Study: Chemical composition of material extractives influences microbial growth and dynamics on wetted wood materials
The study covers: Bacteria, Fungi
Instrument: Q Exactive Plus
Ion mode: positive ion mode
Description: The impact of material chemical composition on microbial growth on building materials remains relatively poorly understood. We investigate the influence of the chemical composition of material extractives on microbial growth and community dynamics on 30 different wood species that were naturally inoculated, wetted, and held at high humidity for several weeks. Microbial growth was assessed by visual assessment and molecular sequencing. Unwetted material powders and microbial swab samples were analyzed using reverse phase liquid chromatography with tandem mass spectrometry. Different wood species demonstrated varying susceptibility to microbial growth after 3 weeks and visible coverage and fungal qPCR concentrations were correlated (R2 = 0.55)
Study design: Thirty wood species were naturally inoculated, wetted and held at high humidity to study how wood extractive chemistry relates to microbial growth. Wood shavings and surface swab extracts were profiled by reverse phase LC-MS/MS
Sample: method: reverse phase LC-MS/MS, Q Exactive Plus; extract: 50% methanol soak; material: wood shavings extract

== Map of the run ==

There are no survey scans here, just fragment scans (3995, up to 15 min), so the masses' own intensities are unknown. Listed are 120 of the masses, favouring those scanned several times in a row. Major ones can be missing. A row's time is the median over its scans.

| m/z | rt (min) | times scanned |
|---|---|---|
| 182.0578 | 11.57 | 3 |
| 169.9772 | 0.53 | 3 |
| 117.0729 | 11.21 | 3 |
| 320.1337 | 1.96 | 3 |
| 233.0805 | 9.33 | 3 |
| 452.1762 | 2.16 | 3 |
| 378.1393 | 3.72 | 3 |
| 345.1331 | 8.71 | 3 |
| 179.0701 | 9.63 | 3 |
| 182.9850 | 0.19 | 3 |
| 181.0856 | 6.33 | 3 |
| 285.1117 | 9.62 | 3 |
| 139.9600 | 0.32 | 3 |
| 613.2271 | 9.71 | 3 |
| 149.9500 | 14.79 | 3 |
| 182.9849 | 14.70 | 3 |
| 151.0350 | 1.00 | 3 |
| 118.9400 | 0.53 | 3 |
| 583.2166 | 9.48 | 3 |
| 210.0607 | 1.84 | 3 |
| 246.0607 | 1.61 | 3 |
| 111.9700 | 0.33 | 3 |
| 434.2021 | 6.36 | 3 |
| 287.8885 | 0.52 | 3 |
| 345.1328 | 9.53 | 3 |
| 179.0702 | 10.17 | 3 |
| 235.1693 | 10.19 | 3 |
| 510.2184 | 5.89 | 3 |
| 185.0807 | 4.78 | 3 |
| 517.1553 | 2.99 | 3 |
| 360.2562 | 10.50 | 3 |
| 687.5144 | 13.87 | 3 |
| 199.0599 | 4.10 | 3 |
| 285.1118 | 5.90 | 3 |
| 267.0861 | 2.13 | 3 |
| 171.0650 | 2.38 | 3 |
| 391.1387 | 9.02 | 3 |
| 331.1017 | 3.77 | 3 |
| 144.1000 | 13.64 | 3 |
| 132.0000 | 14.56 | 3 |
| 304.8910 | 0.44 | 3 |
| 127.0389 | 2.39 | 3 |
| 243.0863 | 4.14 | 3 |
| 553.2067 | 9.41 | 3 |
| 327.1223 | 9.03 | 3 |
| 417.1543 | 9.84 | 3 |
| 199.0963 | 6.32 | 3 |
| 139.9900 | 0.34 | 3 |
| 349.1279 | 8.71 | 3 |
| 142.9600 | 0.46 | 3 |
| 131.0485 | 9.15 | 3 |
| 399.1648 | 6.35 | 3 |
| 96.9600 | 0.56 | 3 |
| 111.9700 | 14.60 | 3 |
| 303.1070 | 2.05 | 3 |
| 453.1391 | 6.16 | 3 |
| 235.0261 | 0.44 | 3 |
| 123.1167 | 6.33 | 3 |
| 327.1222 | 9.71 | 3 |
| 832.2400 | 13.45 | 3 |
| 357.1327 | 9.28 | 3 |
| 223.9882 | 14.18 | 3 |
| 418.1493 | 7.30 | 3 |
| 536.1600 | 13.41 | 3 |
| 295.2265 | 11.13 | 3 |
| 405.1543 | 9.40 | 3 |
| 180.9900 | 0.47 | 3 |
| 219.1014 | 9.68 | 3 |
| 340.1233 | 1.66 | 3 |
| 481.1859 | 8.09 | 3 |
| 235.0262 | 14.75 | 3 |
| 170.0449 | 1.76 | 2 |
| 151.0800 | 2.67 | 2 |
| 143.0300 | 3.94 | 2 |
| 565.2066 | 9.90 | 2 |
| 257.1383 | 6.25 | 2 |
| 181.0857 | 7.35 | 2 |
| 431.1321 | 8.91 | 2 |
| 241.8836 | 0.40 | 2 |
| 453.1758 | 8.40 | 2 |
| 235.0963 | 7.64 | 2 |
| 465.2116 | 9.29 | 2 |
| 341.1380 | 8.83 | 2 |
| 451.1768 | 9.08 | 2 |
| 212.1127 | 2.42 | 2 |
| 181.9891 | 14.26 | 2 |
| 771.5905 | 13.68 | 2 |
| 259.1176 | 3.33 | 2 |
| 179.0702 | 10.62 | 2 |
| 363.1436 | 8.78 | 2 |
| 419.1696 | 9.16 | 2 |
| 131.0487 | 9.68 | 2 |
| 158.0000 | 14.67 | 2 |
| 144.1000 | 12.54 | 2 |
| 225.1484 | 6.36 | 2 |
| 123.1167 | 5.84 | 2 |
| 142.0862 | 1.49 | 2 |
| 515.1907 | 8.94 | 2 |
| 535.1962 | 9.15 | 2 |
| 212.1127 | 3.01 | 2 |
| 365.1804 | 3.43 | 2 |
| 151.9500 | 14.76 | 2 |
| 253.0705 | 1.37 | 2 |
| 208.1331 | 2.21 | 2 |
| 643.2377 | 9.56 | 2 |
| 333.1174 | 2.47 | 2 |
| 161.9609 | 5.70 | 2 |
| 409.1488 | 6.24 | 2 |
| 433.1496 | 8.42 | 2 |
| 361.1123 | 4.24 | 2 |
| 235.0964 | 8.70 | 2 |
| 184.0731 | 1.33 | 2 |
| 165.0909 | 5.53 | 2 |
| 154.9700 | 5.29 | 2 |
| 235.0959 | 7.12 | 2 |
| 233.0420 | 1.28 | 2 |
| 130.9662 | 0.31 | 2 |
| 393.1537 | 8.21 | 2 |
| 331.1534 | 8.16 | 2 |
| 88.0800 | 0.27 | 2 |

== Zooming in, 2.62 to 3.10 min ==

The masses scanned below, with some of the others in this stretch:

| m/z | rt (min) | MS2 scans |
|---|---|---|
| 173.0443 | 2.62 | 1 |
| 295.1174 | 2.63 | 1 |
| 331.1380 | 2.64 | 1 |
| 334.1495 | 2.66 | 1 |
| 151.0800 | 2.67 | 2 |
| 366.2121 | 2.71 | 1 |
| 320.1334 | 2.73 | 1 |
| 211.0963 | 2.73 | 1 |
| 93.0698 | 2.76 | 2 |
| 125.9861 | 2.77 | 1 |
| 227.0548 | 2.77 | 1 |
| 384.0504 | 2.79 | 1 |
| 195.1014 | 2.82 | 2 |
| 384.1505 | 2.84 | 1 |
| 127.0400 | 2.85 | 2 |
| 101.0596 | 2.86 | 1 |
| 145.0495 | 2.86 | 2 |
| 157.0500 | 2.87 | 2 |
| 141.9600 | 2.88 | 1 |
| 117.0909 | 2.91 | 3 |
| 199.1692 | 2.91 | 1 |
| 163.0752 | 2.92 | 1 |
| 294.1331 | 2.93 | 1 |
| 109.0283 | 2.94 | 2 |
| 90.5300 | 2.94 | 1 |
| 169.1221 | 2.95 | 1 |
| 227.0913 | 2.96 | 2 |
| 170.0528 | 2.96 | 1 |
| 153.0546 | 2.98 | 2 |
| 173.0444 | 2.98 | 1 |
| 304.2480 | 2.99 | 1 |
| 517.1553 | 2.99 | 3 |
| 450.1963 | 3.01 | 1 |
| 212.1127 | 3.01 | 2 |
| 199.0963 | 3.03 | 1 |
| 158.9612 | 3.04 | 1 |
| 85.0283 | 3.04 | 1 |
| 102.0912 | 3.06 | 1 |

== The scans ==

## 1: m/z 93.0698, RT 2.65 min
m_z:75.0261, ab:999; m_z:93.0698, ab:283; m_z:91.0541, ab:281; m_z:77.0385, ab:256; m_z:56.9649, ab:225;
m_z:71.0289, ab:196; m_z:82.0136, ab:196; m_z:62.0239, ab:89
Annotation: Composition C7H9+; not identified further. Much of the strong signal is not assigned to this ion.

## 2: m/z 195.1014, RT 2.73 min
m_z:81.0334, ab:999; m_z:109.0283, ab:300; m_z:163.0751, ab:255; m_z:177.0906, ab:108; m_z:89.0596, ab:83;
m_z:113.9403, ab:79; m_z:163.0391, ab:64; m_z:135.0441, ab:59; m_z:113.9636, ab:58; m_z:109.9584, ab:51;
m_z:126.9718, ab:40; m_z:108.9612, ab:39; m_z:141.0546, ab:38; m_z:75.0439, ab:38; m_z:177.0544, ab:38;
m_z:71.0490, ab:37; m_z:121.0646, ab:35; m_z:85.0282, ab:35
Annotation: Likely formula C11H14O3 ([M+H]+, ion C11H15O3+).
Annotated peaks: 81.0334: C5H5O+; 109.0283: C6H5O2+ (loss of C5H10O); 135.0441: C8H7O2+ (loss of C3H8O); 163.0751: C10H11O2+ (loss of CH4O); 177.0906: C11H13O2+ (loss of H2O)

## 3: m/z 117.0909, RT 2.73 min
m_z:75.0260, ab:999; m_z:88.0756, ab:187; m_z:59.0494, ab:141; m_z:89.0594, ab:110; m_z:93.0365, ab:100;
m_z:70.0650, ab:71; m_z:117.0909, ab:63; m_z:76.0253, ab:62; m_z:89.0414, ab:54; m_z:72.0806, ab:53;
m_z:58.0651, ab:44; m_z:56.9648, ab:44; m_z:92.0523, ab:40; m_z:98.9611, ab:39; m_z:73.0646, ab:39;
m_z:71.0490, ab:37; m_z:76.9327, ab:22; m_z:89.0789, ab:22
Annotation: Best ion formula, uncertain: C6H13O2+. A better scan would help confirm this. Much of the strong signal is not assigned to this ion.

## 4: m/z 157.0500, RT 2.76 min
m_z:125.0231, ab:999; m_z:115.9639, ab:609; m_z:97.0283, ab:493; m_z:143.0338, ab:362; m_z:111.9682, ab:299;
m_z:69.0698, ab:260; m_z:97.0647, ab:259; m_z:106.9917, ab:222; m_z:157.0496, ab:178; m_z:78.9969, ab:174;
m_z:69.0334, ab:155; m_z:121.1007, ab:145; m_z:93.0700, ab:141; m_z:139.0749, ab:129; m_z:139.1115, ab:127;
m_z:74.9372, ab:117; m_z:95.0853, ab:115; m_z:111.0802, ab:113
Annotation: Likely formula C7H8O4 ([M+H]+, ion C7H9O4+).
Annotated peaks: 69.0334: C4H5O+ (loss of C3H4O3); 69.0698: C5H9+ (loss of C2O4); 97.0283: C5H5O2+ (loss of C2H4O2); 125.0231: C6H5O3+ (loss of CH4O); 143.0338: C6H7O4+ (loss of CH2); 157.0496: C7H9O4+ (precursor)

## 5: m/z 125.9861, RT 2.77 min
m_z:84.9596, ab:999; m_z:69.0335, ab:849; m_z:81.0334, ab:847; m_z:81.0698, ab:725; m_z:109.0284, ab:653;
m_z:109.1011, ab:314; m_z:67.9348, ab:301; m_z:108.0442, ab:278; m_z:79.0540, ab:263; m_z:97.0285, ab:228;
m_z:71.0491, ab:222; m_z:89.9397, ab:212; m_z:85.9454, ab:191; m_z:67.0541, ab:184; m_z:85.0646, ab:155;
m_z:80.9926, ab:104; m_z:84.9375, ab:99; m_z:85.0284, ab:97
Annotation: Unknown.

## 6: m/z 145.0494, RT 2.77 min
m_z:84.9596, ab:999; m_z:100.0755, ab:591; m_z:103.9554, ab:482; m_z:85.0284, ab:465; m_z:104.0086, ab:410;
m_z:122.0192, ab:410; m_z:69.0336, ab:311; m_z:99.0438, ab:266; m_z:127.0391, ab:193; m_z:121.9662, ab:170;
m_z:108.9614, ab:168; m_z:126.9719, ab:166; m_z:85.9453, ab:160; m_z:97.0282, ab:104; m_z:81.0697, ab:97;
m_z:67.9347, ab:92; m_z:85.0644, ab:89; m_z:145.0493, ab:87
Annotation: Best ion formula, uncertain: C6H9O4+. May be an in-source fragment. Much of the strong signal is not assigned to this ion.

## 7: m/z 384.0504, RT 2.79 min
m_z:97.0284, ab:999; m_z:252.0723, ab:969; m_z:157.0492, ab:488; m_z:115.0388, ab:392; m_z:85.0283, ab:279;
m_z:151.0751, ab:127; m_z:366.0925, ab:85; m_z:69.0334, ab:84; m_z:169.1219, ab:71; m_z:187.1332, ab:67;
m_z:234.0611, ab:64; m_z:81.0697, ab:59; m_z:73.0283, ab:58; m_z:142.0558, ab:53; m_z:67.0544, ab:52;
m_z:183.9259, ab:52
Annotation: By mass alone: 115.0388 C5H7O3+, 97.0284 C5H5O2+, 85.0283 C4H5O2+, 81.0697 C6H9+, 73.0283 C3H5O2+, 67.0544 C5H7+. Tentative formulas, best first: C14H14N3O8S+, score 0.20.

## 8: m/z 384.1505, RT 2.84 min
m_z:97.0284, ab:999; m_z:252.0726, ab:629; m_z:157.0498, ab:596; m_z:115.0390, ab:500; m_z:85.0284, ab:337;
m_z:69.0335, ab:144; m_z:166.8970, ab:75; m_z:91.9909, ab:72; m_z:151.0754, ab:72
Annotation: Composition C14H26NO11+; not identified further. Likely class: Organooxygen compounds.
Annotated peaks: 69.0335: C4H5O+; 85.0284: C4H5O2+; 97.0284: C5H5O2+; 115.0390: C5H7O3+; 151.0754: C9H11O2+; 157.0498: C7H9O4+; 252.0726: C8H14NO8+

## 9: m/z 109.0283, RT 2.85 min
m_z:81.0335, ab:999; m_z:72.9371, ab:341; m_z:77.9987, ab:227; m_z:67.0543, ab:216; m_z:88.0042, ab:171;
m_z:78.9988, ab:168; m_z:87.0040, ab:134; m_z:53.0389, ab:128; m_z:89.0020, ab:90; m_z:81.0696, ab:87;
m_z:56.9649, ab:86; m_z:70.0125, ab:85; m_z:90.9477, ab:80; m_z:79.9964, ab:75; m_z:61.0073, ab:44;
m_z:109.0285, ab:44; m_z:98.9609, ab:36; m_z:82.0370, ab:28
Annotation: Composition C6H5O2+; not identified further.

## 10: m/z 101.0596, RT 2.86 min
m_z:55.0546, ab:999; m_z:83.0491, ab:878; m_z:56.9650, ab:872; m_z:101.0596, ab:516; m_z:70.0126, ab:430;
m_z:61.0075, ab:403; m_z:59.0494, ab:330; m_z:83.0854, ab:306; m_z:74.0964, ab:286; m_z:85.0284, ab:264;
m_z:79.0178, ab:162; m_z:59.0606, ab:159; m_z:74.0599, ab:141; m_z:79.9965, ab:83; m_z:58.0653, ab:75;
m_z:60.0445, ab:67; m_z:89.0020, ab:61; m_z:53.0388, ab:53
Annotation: Composition C5H9O2+; not identified further. May be an in-source fragment.

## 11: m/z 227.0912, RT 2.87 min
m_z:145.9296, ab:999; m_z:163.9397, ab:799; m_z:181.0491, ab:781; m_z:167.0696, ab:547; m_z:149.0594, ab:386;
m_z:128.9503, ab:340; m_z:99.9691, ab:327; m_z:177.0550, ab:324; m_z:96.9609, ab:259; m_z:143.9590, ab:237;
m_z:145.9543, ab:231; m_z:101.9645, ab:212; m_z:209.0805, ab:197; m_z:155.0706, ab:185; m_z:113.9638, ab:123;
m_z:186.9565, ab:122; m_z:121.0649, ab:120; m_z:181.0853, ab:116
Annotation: Likely formula C11H14O5 ([M+H]+, ion C11H15O5+). Much of the strong signal is not assigned to this ion.

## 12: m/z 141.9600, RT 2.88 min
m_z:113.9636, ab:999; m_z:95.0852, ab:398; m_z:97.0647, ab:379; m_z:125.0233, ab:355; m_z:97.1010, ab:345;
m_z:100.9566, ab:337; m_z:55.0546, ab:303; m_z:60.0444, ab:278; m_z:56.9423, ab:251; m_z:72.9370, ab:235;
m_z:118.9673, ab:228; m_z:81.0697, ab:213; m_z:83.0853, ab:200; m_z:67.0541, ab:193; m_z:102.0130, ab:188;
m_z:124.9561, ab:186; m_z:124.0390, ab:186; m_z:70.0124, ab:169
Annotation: No annotation.

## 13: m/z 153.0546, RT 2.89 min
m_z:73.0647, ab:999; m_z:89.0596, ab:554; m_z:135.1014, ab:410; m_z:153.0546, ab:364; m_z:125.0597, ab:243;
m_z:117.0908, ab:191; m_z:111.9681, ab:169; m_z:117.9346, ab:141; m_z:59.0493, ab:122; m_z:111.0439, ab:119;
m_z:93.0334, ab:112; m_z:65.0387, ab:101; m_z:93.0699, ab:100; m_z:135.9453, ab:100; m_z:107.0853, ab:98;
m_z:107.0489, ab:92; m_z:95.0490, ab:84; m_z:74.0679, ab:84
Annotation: Composition C8H9O3+; not identified further.

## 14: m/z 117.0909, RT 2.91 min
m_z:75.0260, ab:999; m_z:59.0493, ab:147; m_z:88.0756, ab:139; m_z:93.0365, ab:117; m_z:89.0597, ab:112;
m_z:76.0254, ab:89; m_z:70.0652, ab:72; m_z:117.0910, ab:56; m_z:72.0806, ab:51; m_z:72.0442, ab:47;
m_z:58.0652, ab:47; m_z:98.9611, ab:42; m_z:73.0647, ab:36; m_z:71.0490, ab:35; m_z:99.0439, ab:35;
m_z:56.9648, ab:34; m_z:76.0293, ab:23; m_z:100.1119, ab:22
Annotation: Best ion formula, uncertain: C6H13O2+. A better scan would help confirm this. Much of the strong signal is not assigned to this ion.

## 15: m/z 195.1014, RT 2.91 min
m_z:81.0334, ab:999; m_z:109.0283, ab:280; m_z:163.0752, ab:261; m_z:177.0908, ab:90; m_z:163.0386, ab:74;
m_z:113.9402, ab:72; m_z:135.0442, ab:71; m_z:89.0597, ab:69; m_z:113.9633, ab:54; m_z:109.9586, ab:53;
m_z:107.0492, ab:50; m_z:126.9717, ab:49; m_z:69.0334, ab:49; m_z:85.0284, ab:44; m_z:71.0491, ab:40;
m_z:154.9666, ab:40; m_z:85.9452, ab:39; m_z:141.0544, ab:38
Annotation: Likely formula C11H14O3 ([M+H]+, ion C11H15O3+).
Annotated peaks: 69.0334: C4H5O+; 81.0334: C5H5O+; 85.0284: C4H5O2+; 107.0492: C7H7O+ (loss of C4H8O2); 109.0283: C6H5O2+ (loss of C5H10O); 135.0442: C8H7O2+ (loss of C3H8O); 163.0752: C10H11O2+ (loss of CH4O); 177.0908: C11H13O2+ (loss of H2O)

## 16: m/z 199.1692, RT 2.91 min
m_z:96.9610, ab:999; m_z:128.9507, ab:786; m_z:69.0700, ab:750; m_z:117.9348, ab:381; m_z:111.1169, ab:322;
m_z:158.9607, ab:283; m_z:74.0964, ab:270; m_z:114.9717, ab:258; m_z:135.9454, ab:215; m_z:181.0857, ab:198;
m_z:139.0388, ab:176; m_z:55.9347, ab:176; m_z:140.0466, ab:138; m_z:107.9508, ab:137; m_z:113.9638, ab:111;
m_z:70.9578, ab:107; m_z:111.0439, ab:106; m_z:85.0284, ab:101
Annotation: Likely formula C12H22O2 ([M+H]+, ion C12H23O2+). Much of the strong signal is not assigned to this ion.

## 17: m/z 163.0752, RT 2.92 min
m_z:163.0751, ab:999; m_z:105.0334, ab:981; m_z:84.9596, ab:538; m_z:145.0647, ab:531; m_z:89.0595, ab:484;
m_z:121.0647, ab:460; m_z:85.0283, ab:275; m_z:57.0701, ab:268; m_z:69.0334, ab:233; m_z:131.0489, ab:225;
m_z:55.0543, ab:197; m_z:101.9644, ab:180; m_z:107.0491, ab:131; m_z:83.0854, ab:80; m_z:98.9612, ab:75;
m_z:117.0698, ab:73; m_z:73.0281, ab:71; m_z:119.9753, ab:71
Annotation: Likely formula C10H10O2 ([M+H]+, ion C10H11O2+).
Candidates for C10H10O2 [M+H]+, with the chance of each: Benzoylacetone, CC(=O)CC(=O)c1ccccc1: 0.17; not listed: 0.83
Annotated peaks: 55.0543: C4H7+; 69.0334: C4H5O+ (loss of C6H6O); 73.0281: C3H5O2+ (loss of C7H6); 85.0283: C4H5O2+ (loss of C6H6); 105.0334: C7H5O+ (loss of C3H6O); 107.0491: C7H7O+ (loss of C3H4O); 117.0698: C9H9+ (loss of CH2O2); 121.0647: C8H9O+ (loss of C2H2O); 131.0489: C9H7O+ (loss of CH4O); 145.0647: C10H9O+ (loss of H2O); 163.0751: C10H11O2+ (precursor)

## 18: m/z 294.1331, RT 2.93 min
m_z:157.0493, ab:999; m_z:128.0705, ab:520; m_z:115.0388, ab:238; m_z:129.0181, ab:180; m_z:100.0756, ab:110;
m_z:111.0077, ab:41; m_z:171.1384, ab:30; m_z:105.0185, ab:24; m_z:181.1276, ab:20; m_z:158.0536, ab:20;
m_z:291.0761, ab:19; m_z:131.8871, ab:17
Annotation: Composition C15H20NO5+; not identified further.
Annotated peaks: 100.0756: C5H10NO+; 111.0077: C5H3O3+; 115.0388: C5H7O3+; 128.0705: C6H10NO2+; 129.0181: C5H5O4+; 157.0493: C7H9O4+

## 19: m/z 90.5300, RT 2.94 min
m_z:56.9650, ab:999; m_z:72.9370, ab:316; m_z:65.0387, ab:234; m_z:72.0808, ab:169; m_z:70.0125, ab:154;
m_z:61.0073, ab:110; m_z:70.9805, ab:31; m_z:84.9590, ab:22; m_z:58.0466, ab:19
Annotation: No annotation.

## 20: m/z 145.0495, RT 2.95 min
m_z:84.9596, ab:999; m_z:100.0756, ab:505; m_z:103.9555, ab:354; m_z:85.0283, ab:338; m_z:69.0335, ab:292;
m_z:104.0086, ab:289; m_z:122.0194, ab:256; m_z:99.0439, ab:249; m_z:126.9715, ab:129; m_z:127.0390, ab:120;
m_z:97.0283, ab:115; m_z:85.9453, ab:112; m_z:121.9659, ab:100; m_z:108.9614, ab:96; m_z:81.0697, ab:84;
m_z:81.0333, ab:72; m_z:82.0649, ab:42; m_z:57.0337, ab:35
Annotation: Best ion formula, uncertain: C6H9O4+. May be an in-source fragment. Much of the strong signal is not assigned to this ion.

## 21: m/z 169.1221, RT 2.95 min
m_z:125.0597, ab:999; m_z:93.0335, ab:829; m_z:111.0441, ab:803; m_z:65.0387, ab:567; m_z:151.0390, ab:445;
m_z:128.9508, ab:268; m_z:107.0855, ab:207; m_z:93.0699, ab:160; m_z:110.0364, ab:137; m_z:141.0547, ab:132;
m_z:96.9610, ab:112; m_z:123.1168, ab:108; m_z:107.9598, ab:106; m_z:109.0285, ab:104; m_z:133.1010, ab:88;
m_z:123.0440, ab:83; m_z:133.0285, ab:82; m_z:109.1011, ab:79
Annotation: Likely formula C10H16O2 ([M+H]+, ion C10H17O2+).
Annotated peaks: 65.0387: C5H5+; 93.0699: C7H9+ (loss of C3H8O2); 107.0855: C8H11+ (loss of C2H6O2); 109.1011: C8H13+ (loss of C2H4O2); 111.0441: C6H7O2+ (loss of C4H10); 123.1168: C9H15+ (loss of CH2O2); 125.0597: C7H9O2+ (loss of C3H8); 133.1010: C10H13+ (loss of 2 H2O)

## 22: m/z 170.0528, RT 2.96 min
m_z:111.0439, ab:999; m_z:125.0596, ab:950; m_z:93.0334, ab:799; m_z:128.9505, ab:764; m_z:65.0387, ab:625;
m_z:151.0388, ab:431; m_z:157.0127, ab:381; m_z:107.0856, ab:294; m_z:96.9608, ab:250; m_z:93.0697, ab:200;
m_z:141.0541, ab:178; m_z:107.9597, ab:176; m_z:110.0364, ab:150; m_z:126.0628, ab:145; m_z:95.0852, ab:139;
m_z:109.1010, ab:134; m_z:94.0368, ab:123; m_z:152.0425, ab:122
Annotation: Likely formula C8H8O4 ([M+H]+, ion C8H9O4+). The selected precursor is its M+1 isotope peak.

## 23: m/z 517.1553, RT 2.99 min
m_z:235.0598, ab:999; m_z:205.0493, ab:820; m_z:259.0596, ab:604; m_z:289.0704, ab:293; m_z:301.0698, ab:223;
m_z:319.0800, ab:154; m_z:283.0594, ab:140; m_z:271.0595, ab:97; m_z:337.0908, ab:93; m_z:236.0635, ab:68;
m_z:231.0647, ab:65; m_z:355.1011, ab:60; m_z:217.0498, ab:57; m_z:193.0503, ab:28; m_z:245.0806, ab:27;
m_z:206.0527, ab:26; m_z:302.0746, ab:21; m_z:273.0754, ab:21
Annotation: Likely formula C22H28O14 ([M+H]+, ion C22H29O14+).
Annotated peaks: 205.0493: C11H9O4+; 217.0498: C12H9O4+; 231.0647: C13H11O4+; 235.0598: C12H11O5+; 259.0596: C14H11O5+; 271.0595: C15H11O5+; 283.0594: C16H11O5+; 289.0704: C15H13O6+; 319.0800: C16H15O7+; 337.0908: C16H17O8+; 355.1011: C16H19O9+

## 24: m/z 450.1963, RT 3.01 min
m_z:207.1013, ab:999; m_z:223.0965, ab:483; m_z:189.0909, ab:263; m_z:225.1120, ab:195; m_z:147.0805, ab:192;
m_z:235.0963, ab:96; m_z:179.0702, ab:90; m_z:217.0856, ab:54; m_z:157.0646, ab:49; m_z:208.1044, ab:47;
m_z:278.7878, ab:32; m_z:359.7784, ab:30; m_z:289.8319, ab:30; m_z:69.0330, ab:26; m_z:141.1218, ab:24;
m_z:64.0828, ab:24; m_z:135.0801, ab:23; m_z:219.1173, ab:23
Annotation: Best ion formula, uncertain: C19H32NO11+.
Annotated peaks: 147.0805: C10H11O+; 157.0646: C11H9O+; 179.0702: C10H11O3+; 189.0909: C12H13O2+; 207.1013: C12H15O3+; 217.0856: C13H13O3+; 223.0965: C12H15O4+; 225.1120: C12H17O4+; 235.0963: C13H15O4+

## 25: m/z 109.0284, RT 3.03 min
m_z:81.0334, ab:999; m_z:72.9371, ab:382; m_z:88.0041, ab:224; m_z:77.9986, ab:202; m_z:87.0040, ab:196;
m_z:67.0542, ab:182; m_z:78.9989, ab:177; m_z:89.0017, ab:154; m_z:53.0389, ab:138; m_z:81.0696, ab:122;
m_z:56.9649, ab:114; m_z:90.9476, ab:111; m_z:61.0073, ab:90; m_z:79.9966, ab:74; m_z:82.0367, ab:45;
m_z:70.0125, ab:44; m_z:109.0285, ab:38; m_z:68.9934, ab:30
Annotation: Composition C6H5O2+; not identified further.

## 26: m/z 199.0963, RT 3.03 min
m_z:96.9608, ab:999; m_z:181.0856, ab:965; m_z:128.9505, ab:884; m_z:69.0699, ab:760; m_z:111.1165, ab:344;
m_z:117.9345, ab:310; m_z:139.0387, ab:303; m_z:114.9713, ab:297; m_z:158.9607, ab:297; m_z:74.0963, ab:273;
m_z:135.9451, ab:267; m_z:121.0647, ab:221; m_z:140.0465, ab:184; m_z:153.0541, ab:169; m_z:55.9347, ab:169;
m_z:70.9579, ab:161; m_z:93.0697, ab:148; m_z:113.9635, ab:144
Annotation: Likely formula C10H14O4 ([M+H]+, ion C10H15O4+). Much of the strong signal is not assigned to this ion.

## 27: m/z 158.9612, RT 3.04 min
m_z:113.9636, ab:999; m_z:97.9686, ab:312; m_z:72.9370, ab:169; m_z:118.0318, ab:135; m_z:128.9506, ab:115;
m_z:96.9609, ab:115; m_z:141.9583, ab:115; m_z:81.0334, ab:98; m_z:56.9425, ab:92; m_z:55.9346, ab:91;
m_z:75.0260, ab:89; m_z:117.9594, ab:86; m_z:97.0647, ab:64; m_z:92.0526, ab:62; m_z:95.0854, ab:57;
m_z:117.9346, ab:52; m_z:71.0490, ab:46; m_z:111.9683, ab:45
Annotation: Likely inorganic or metal-containing ion.

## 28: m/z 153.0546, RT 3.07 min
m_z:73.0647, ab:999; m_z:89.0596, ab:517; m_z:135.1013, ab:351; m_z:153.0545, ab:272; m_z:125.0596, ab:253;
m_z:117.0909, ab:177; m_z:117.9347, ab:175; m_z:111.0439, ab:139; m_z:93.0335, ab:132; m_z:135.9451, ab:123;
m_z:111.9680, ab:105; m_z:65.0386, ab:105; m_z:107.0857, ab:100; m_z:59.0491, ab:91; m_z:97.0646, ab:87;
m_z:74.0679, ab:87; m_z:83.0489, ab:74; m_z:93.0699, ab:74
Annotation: Composition C8H9O3+; not identified further.

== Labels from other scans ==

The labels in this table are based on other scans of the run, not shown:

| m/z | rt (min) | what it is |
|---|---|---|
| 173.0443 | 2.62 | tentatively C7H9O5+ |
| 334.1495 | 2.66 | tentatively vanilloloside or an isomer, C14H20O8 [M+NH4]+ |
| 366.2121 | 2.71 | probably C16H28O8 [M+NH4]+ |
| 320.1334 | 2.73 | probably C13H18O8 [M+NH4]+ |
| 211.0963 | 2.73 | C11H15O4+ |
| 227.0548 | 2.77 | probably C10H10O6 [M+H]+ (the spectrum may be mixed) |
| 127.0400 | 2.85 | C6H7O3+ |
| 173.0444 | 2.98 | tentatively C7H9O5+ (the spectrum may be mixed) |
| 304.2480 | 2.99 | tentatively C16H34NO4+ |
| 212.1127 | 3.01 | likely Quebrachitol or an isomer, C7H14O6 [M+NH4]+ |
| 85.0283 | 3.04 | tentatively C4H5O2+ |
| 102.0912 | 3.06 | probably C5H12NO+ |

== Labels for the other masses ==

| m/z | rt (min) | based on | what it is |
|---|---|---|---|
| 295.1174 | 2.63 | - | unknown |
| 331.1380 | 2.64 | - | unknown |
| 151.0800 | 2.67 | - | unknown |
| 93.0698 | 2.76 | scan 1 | probably C7H9+ (the spectrum may be mixed) |
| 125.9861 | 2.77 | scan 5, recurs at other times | unknown (perhaps background, or a peak's tail) |
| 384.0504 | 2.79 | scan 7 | unknown |
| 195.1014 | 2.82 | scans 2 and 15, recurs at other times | probably C11H14O3 [M+H]+ (perhaps background, or a peak's tail) |
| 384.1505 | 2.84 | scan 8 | C14H26NO11+ |
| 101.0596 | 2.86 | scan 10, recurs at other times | probably C5H9O2+ (perhaps background, or a peak's tail) |
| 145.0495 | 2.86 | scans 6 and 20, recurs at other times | tentatively C6H9O4+ (the spectrum may be mixed) (perhaps background, or a peak's tail) |
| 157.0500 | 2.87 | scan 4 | probably C7H8O4 [M+H]+ |
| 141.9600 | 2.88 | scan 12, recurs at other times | unknown (perhaps background, or a peak's tail) |
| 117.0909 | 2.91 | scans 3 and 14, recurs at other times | tentatively C6H13O2+ (the spectrum may be mixed) (perhaps background, or a peak's tail) |
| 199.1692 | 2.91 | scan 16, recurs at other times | probably C12H22O2 [M+H]+ (the spectrum may be mixed) (perhaps background, or a peak's tail) |
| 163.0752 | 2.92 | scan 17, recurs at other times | probably C10H10O2 [M+H]+ (perhaps background, or a peak's tail) |
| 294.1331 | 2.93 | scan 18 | C15H20NO5+ |
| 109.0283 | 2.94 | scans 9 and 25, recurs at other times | probably C6H5O2+ (perhaps background, or a peak's tail) |
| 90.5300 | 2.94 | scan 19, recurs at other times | unknown (perhaps background, or a peak's tail) |
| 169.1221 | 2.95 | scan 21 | probably C10H16O2 [M+H]+ |
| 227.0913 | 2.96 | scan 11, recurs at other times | probably C11H14O5 [M+H]+ (the spectrum may be mixed) (perhaps background, or a peak's tail) |
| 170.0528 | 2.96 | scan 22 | perhaps an isotope peak of C8H9O4+ |
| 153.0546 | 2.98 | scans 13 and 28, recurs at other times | probably C8H9O3+ (perhaps background, or a peak's tail) |
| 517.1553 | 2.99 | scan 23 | probably C22H28O14 [M+H]+ |
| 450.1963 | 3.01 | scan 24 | tentatively C19H32NO11+ |
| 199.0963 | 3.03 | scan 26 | probably C10H14O4 [M+H]+ (the spectrum may be mixed) |
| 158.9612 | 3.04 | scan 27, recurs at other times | probably an inorganic or metal-containing ion (perhaps background, or a peak's tail) |